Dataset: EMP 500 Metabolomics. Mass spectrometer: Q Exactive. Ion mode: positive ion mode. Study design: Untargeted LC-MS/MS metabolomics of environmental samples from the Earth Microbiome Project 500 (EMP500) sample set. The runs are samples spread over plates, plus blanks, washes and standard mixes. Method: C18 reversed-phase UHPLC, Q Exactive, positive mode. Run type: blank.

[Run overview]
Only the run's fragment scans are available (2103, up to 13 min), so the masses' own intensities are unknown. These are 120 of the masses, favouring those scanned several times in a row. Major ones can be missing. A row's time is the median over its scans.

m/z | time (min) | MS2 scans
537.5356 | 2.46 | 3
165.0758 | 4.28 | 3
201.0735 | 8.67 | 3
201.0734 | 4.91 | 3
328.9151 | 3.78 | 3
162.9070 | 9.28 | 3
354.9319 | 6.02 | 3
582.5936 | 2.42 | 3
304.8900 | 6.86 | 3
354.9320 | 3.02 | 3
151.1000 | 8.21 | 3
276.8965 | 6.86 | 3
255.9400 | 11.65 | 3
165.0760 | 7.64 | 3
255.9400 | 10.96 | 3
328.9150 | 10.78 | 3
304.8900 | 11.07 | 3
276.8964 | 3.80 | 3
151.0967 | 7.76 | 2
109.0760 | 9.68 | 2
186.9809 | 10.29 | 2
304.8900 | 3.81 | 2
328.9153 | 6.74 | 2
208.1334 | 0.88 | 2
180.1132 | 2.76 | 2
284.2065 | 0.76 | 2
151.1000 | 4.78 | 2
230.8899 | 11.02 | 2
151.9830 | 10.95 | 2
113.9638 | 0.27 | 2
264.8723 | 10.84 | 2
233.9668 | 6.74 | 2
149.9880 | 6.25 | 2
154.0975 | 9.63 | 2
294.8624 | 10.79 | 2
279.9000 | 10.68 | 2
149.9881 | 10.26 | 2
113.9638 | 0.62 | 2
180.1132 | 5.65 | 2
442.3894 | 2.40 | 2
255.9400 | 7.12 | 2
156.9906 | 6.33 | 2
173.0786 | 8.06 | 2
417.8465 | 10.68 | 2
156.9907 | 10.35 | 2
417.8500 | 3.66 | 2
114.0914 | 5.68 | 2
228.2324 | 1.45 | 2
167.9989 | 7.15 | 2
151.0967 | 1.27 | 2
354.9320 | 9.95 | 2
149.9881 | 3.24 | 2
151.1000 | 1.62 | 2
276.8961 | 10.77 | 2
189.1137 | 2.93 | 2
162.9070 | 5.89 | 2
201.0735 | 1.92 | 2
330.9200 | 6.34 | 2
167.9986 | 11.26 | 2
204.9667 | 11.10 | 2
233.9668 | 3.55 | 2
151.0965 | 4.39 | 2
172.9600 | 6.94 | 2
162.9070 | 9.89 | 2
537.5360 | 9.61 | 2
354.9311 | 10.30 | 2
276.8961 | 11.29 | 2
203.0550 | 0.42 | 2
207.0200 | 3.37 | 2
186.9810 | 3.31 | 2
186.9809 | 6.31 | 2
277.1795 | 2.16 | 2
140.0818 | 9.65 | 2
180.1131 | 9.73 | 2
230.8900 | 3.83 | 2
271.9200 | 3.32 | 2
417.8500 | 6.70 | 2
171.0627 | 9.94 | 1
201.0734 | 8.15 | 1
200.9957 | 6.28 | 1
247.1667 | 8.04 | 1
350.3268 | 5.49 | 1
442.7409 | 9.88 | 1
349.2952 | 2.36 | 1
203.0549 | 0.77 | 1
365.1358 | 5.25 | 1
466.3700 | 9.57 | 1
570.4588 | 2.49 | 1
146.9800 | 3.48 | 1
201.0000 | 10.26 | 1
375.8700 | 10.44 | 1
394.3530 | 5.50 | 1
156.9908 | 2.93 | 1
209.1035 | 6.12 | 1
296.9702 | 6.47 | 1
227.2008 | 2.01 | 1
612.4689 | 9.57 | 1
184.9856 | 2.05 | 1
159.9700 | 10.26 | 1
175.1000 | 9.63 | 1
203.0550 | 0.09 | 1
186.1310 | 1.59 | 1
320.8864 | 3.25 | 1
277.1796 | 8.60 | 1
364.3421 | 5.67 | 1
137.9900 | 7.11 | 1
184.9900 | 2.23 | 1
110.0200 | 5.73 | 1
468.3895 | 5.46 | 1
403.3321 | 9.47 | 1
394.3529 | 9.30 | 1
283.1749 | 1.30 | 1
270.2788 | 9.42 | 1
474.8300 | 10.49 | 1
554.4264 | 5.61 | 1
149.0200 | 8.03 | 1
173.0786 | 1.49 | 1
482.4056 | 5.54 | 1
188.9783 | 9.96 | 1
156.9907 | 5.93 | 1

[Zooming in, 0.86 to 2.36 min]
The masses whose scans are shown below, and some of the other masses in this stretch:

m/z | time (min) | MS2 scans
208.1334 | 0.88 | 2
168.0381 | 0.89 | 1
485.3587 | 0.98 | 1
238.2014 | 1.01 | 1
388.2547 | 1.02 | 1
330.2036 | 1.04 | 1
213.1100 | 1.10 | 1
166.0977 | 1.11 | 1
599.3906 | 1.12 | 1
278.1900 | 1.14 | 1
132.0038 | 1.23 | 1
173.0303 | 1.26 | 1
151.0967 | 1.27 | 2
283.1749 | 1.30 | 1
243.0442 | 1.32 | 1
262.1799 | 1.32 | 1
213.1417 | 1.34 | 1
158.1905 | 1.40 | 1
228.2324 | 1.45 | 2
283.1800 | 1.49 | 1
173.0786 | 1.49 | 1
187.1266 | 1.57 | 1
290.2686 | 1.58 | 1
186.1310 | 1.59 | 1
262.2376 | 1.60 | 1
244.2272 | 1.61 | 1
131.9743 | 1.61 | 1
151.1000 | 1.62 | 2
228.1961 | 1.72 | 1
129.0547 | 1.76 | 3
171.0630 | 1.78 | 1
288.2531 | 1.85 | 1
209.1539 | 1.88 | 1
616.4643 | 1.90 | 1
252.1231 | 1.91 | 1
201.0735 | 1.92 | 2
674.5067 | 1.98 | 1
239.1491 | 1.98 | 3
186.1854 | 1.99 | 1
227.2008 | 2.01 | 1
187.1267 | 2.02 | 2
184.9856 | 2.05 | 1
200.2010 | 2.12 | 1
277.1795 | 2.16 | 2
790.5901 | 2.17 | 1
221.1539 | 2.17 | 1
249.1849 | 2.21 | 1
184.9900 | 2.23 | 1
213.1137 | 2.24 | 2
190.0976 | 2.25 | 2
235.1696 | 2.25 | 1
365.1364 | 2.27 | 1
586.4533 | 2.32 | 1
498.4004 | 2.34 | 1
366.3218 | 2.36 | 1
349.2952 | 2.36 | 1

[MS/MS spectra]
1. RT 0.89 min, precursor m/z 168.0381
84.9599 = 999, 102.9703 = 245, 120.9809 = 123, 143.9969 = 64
Reads as inorganic or metal-containing ion.

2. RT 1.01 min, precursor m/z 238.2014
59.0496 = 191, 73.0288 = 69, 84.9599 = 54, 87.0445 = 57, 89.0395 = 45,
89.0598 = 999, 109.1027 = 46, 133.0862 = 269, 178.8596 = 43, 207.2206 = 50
Tentative composition C11H28NO4+. Likely class: Organooxygen compounds.
Fragment ions: 89.0598: C4H9O2+; 87.0445: C4H7O2+; 73.0288: C3H5O2+; 59.0496: C3H7O+
Possible structures for C11H24O4 [M+NH4]+ (probability): 2-[2-(2-pentoxyethoxy)ethoxy]ethanol, CCCCCOCCOCCOCCO 0.06; 1-[2-[2-(2-methoxyethoxy)ethoxy]ethoxy]butane, CCCCOCCOCCOCCOC 0.04; none of these 0.90

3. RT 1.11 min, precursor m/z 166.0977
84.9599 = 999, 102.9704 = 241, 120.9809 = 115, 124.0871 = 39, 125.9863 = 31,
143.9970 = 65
Tentative composition C8H12N3O+. This spectrum alone may not be enough to confirm it. Some main peaks are unassigned, so the spectrum may be mixed.

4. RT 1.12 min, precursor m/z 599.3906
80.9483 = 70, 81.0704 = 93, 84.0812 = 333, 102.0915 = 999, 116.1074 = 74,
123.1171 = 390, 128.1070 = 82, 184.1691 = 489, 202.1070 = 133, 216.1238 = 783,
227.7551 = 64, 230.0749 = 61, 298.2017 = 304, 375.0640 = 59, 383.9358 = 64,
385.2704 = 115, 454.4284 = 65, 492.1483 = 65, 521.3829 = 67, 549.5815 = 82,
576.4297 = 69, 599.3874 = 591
No confident formula. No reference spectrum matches.

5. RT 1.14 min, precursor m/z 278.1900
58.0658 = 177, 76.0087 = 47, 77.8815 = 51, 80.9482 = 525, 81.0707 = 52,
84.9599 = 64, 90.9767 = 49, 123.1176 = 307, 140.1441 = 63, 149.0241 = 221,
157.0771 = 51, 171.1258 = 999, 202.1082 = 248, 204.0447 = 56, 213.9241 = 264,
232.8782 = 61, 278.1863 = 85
Tentative composition C20H24N+. This spectrum alone may not be enough to confirm it. Some main peaks are unassigned, so the spectrum may be mixed.

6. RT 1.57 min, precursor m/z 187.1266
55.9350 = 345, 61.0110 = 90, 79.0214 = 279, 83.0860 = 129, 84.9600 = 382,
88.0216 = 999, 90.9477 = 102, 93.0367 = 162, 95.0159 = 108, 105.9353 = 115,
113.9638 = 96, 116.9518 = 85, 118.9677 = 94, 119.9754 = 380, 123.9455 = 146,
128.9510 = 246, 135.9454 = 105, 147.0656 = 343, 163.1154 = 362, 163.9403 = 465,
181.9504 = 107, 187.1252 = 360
Tentative composition C9H19N2S+. This spectrum alone may not be enough to confirm it. Some main peaks are unassigned, so the spectrum may be mixed.

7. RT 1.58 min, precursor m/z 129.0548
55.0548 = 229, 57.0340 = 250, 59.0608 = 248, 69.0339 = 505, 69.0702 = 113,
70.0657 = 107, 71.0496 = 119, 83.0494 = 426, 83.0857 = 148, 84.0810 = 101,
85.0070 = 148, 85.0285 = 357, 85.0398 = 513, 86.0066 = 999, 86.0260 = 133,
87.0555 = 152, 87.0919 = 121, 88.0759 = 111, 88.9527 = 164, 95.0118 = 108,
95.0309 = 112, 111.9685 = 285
Losses from the precursor: CH2O2 to 83.0494, C2H4O2 to 69.0339, C2H2O3 to 55.0548. No confident formula. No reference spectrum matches.

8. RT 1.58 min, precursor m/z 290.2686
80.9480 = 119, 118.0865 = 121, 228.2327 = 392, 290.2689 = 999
Tentative composition C16H36NO3+.
Fragment ions: 290.2689: C16H36NO3+ precursor; 228.2327: C14H30NO+ (loss of C2H6O2); 118.0865: C5H12NO2+
Possible structures for C16H35NO3 [M+H]+ (probability): N,N-bis(2-hydroxyethyl)dodecan-1-amine oxide, CCCCCCCCCCCC[N+]([O-])(CCO)CCO 0.11; none of these 0.89

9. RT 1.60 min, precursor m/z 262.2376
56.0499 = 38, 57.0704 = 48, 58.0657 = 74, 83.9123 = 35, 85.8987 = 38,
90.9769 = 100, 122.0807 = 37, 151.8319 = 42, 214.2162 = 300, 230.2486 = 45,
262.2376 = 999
The ion is C14H32NO3+.
Fragment ions: 262.2376: C14H32NO3+ precursor; 214.2162: C13H28NO+ (loss of CH4O2); 122.0807: C4H12NO3+; 58.0657: C3H8N+; 57.0704: C4H9+; 56.0499: C3H6N+
Possible structures for C14H32NO3 [M]+ (probability): CCCCCCCCCC[N+](O)(CCO)CCO (in silico) 0.15; none of these 0.85

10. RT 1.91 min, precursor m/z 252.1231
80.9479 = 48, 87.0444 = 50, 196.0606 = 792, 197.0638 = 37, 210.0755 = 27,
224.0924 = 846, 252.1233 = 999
C13H18NO4+; most likely C13H17NO4 as [M+H]+. No structure assigned.
Fragment ions: 252.1233: C13H18NO4+ precursor; 224.0924: C11H14NO4+ (loss of C2H4); 196.0606: C9H10NO4+ (loss of C4H8); 87.0444: C4H7O2+
Possible structures for C13H17NO4 [M+H]+ (probability): CCOC(=O)c1cc(C(=O)OCC)c(C)nc1C 0.56; none of these 0.44

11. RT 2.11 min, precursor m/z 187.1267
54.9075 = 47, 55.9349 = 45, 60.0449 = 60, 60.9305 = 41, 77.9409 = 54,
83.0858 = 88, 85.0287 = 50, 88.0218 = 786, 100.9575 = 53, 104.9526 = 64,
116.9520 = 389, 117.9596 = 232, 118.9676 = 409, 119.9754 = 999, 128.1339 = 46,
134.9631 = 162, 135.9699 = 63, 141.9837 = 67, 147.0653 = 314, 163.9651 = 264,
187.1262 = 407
Tentative composition C9H19N2S+. Some main peaks are unassigned, so the spectrum may be mixed.

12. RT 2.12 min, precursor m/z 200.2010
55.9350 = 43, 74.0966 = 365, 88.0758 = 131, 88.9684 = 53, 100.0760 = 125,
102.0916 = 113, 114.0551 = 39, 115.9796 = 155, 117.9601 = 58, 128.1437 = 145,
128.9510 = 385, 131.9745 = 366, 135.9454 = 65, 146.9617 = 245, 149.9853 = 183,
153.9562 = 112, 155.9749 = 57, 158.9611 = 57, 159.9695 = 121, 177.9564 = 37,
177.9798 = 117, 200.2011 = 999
C12H26NO+; most likely C12H25NO as [M+H]+. No structure assigned.

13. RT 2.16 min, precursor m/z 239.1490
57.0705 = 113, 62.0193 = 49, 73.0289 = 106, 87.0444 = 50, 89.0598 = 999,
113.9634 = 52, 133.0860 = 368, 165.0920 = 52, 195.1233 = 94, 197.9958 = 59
Likely pentaethylene glycol, OCCOCCOCCOCCOCCO (C10H22O6, [M+H]+).
Fragment ions: 195.1233: C8H19O5+ (loss of C2H4O); 133.0860: C6H13O3+ from *CCOCCOCCO; 89.0598: C4H9O2+ from *CCOCCO; 87.0444: C4H7O2+; 73.0289: C3H5O2+; 57.0705: C4H9+
Possible structures for C10H22O6 [M+H]+ (probability): pentaethylene glycol, OCCOCCOCCOCCOCCO 0.85; none of these 0.15

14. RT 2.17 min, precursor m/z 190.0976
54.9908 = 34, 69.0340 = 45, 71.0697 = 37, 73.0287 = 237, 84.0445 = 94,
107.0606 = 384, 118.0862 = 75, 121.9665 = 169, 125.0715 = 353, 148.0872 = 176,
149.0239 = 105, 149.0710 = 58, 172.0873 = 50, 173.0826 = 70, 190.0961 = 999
Losses from the precursor: H2O to 172.0873, C2H2O to 148.0872. No confident formula. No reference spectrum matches.

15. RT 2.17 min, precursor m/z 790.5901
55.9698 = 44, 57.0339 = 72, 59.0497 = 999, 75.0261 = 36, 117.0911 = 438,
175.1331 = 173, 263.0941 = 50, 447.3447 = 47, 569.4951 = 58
Likely CC(O)COC(C)COC(C)COC(C)COC(C)COC(C)COC(C)COC(C)COC(C)COC(C)COC(C)COC(C)COC(C)CO (C39H80O14, [M+NH4]+). Likely class: Organooxygen compounds.
Fragment ions: 175.1331: C9H19O3+; 117.0911: C6H13O2+; 59.0497: C3H7O+; 57.0339: C3H5O+
Possible structures for C39H80O14 [M+NH4]+ (probability): CC(O)COC(C)COC(C)COC(C)COC(C)COC(C)COC(C)COC(C)COC(C)COC(C)COC(C)COC(C)COC(C)CO 0.76; none of these 0.24

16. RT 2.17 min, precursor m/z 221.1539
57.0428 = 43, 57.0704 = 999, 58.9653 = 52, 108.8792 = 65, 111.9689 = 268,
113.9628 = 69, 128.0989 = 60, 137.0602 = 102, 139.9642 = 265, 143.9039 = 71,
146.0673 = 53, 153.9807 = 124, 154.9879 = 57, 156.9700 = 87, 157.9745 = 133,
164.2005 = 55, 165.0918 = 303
C14H21O2+; most likely C14H20O2 as [M+H]+. No structure assigned.
Fragment ions: 165.0918: C10H13O2+ (loss of C4H8); 137.0602: C8H9O2+ (loss of C6H12); 57.0704: C4H9+
Possible structures for C14H20O2 [M+H]+ (probability): 2,6-Di-tert-butyl-1,4-benzoquinone, CC(C)(C)C1=CC(=O)C=C(C(C)(C)C)C1=O 0.15; none of these 0.85

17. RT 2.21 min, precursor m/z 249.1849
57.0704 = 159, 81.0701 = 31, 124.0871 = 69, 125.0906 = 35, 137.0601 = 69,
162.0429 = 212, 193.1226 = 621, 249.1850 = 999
Tentatively 3',5'-Bis(tert-butyl)-4'-hydroxyacetophenone, CC(=O)c1cc(C(C)(C)C)c(O)c(C(C)(C)C)c1 (C16H24O2, [M+H]+).
Fragment ions: 249.1850: C16H25O2+ precursor; 193.1226: C12H17O2+ (loss of C4H8); 137.0601: C8H9O2+; 81.0701: C6H9+; 57.0704: C4H9+
Possible structures for C16H24O2 [M+H]+ (probability): 3',5'-Bis(tert-butyl)-4'-hydroxyacetophenone, CC(=O)c1cc(C(C)(C)C)c(O)c(C(C)(C)C)c1 0.58; methyl 3,5-ditert-butylbenzoate, COC(=O)c1cc(C(C)(C)C)cc(C(C)(C)C)c1 0.06; 3,5-ditert-butyl-2-methoxybenzaldehyde, COc1c(C=O)cc(C(C)(C)C)cc1C(C)(C)C 0.04; none of these 0.32

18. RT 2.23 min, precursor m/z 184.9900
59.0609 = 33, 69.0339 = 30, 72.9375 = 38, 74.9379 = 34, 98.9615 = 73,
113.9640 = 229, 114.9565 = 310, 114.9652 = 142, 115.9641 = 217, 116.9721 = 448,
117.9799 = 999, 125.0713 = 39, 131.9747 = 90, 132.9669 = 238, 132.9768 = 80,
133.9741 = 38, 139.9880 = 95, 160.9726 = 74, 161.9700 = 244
Reads as inorganic or metal-containing ion.

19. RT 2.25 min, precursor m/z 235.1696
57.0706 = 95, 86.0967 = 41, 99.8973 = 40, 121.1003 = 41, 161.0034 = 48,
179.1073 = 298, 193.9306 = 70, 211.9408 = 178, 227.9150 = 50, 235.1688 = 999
Losses from the precursor: C4H8 to 179.1073. No confident formula. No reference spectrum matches.

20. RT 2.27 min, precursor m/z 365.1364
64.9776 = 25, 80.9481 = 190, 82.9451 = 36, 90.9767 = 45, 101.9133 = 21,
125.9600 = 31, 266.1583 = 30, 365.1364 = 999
The ion is C20H22NaO5+. Another ion of the same compound would help confirm this.

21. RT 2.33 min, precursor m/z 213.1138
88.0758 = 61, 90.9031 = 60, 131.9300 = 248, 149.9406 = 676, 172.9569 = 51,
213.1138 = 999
Reads as inorganic or metal-containing ion.

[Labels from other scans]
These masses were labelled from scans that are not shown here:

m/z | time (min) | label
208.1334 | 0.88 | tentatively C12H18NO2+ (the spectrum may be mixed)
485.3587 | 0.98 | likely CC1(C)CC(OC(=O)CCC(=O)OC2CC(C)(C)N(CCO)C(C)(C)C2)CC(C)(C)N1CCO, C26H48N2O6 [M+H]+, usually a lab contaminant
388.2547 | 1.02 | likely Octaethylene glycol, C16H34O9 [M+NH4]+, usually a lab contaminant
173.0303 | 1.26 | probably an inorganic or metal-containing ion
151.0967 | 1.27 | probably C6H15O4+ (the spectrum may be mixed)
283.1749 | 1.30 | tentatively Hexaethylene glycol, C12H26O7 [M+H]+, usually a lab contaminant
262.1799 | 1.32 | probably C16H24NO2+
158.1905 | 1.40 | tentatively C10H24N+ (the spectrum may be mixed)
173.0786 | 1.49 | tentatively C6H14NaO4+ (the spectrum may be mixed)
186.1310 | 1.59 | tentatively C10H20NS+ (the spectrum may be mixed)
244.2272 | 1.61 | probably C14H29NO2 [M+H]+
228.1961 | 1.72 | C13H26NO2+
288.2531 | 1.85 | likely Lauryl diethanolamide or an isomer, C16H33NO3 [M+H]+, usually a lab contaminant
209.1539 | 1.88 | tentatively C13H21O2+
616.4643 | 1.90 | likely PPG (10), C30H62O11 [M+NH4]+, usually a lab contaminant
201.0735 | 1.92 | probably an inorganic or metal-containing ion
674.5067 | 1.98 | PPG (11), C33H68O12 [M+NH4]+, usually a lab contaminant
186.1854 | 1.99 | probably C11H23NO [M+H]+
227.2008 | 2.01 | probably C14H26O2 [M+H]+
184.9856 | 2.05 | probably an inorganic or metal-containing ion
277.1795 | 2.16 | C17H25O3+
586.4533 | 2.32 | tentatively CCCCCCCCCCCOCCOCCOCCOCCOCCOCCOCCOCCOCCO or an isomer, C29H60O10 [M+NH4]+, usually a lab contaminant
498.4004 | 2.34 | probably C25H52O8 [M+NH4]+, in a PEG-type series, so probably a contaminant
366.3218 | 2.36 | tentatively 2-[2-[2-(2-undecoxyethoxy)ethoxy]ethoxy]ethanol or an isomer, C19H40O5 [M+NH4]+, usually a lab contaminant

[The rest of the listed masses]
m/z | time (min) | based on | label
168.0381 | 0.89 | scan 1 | probably an inorganic or metal-containing ion
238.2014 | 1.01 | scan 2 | tentatively C11H28NO4+
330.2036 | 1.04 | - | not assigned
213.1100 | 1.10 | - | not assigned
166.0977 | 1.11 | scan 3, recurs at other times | tentatively C8H12N3O+ (the spectrum may be mixed) (perhaps background, or a peak's tail)
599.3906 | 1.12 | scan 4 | not assigned
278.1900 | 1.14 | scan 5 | tentatively C20H24N+ (the spectrum may be mixed)
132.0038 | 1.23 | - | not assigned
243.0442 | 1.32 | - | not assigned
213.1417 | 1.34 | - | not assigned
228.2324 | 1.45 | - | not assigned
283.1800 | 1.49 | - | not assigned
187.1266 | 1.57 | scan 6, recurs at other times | tentatively C9H19N2S+ (the spectrum may be mixed) (perhaps background, or a peak's tail)
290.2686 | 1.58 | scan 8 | tentatively C16H36NO3+
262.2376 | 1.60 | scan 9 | C14H32NO3+
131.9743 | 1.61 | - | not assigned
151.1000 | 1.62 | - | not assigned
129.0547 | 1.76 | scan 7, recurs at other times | not assigned (perhaps background, or a peak's tail)
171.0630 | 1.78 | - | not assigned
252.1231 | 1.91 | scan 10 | probably C13H17NO4 [M+H]+
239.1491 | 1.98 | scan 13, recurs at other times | likely pentaethylene glycol, C10H22O6 [M+H]+, usually a lab contaminant (perhaps background, or a peak's tail)
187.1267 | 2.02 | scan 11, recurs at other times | tentatively C9H19N2S+ (the spectrum may be mixed) (perhaps background, or a peak's tail)
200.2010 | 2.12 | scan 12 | probably C12H25NO [M+H]+
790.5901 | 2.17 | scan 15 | likely CC(O)COC(C)COC(C)COC(C)COC(C)COC(C)COC(C)COC(C)COC(C)COC(C)COC(C)COC(C)COC(C)CO, C39H80O14 [M+NH4]+, usually a lab contaminant
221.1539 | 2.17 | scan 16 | probably C14H20O2 [M+H]+
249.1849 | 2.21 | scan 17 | tentatively 3',5'-Bis(tert-butyl)-4'-hydroxyacetophenone, C16H24O2 [M+H]+, usually a lab contaminant
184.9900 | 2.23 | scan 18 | probably an inorganic or metal-containing ion
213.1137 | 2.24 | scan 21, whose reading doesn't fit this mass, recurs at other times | not assigned (perhaps background, or a peak's tail)
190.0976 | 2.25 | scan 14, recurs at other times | not assigned (perhaps background, or a peak's tail)
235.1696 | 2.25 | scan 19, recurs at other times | not assigned (perhaps background, or a peak's tail)
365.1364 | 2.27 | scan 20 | probably C20H22NaO5+
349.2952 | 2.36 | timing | probably [M+H]+ of the molecule that gives 366.3218 (C19H40O5), usually a lab contaminant

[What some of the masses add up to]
- At 2.36 min, 2 masses probably come from one molecule, tentatively 2-[2-[2-(2-undecoxyethoxy)ethoxy]ethoxy]ethanol or an isomer (C19H40O5), usually a lab contaminant: 366.3218 [M+NH4]+ and 349.2952 [M+H]+.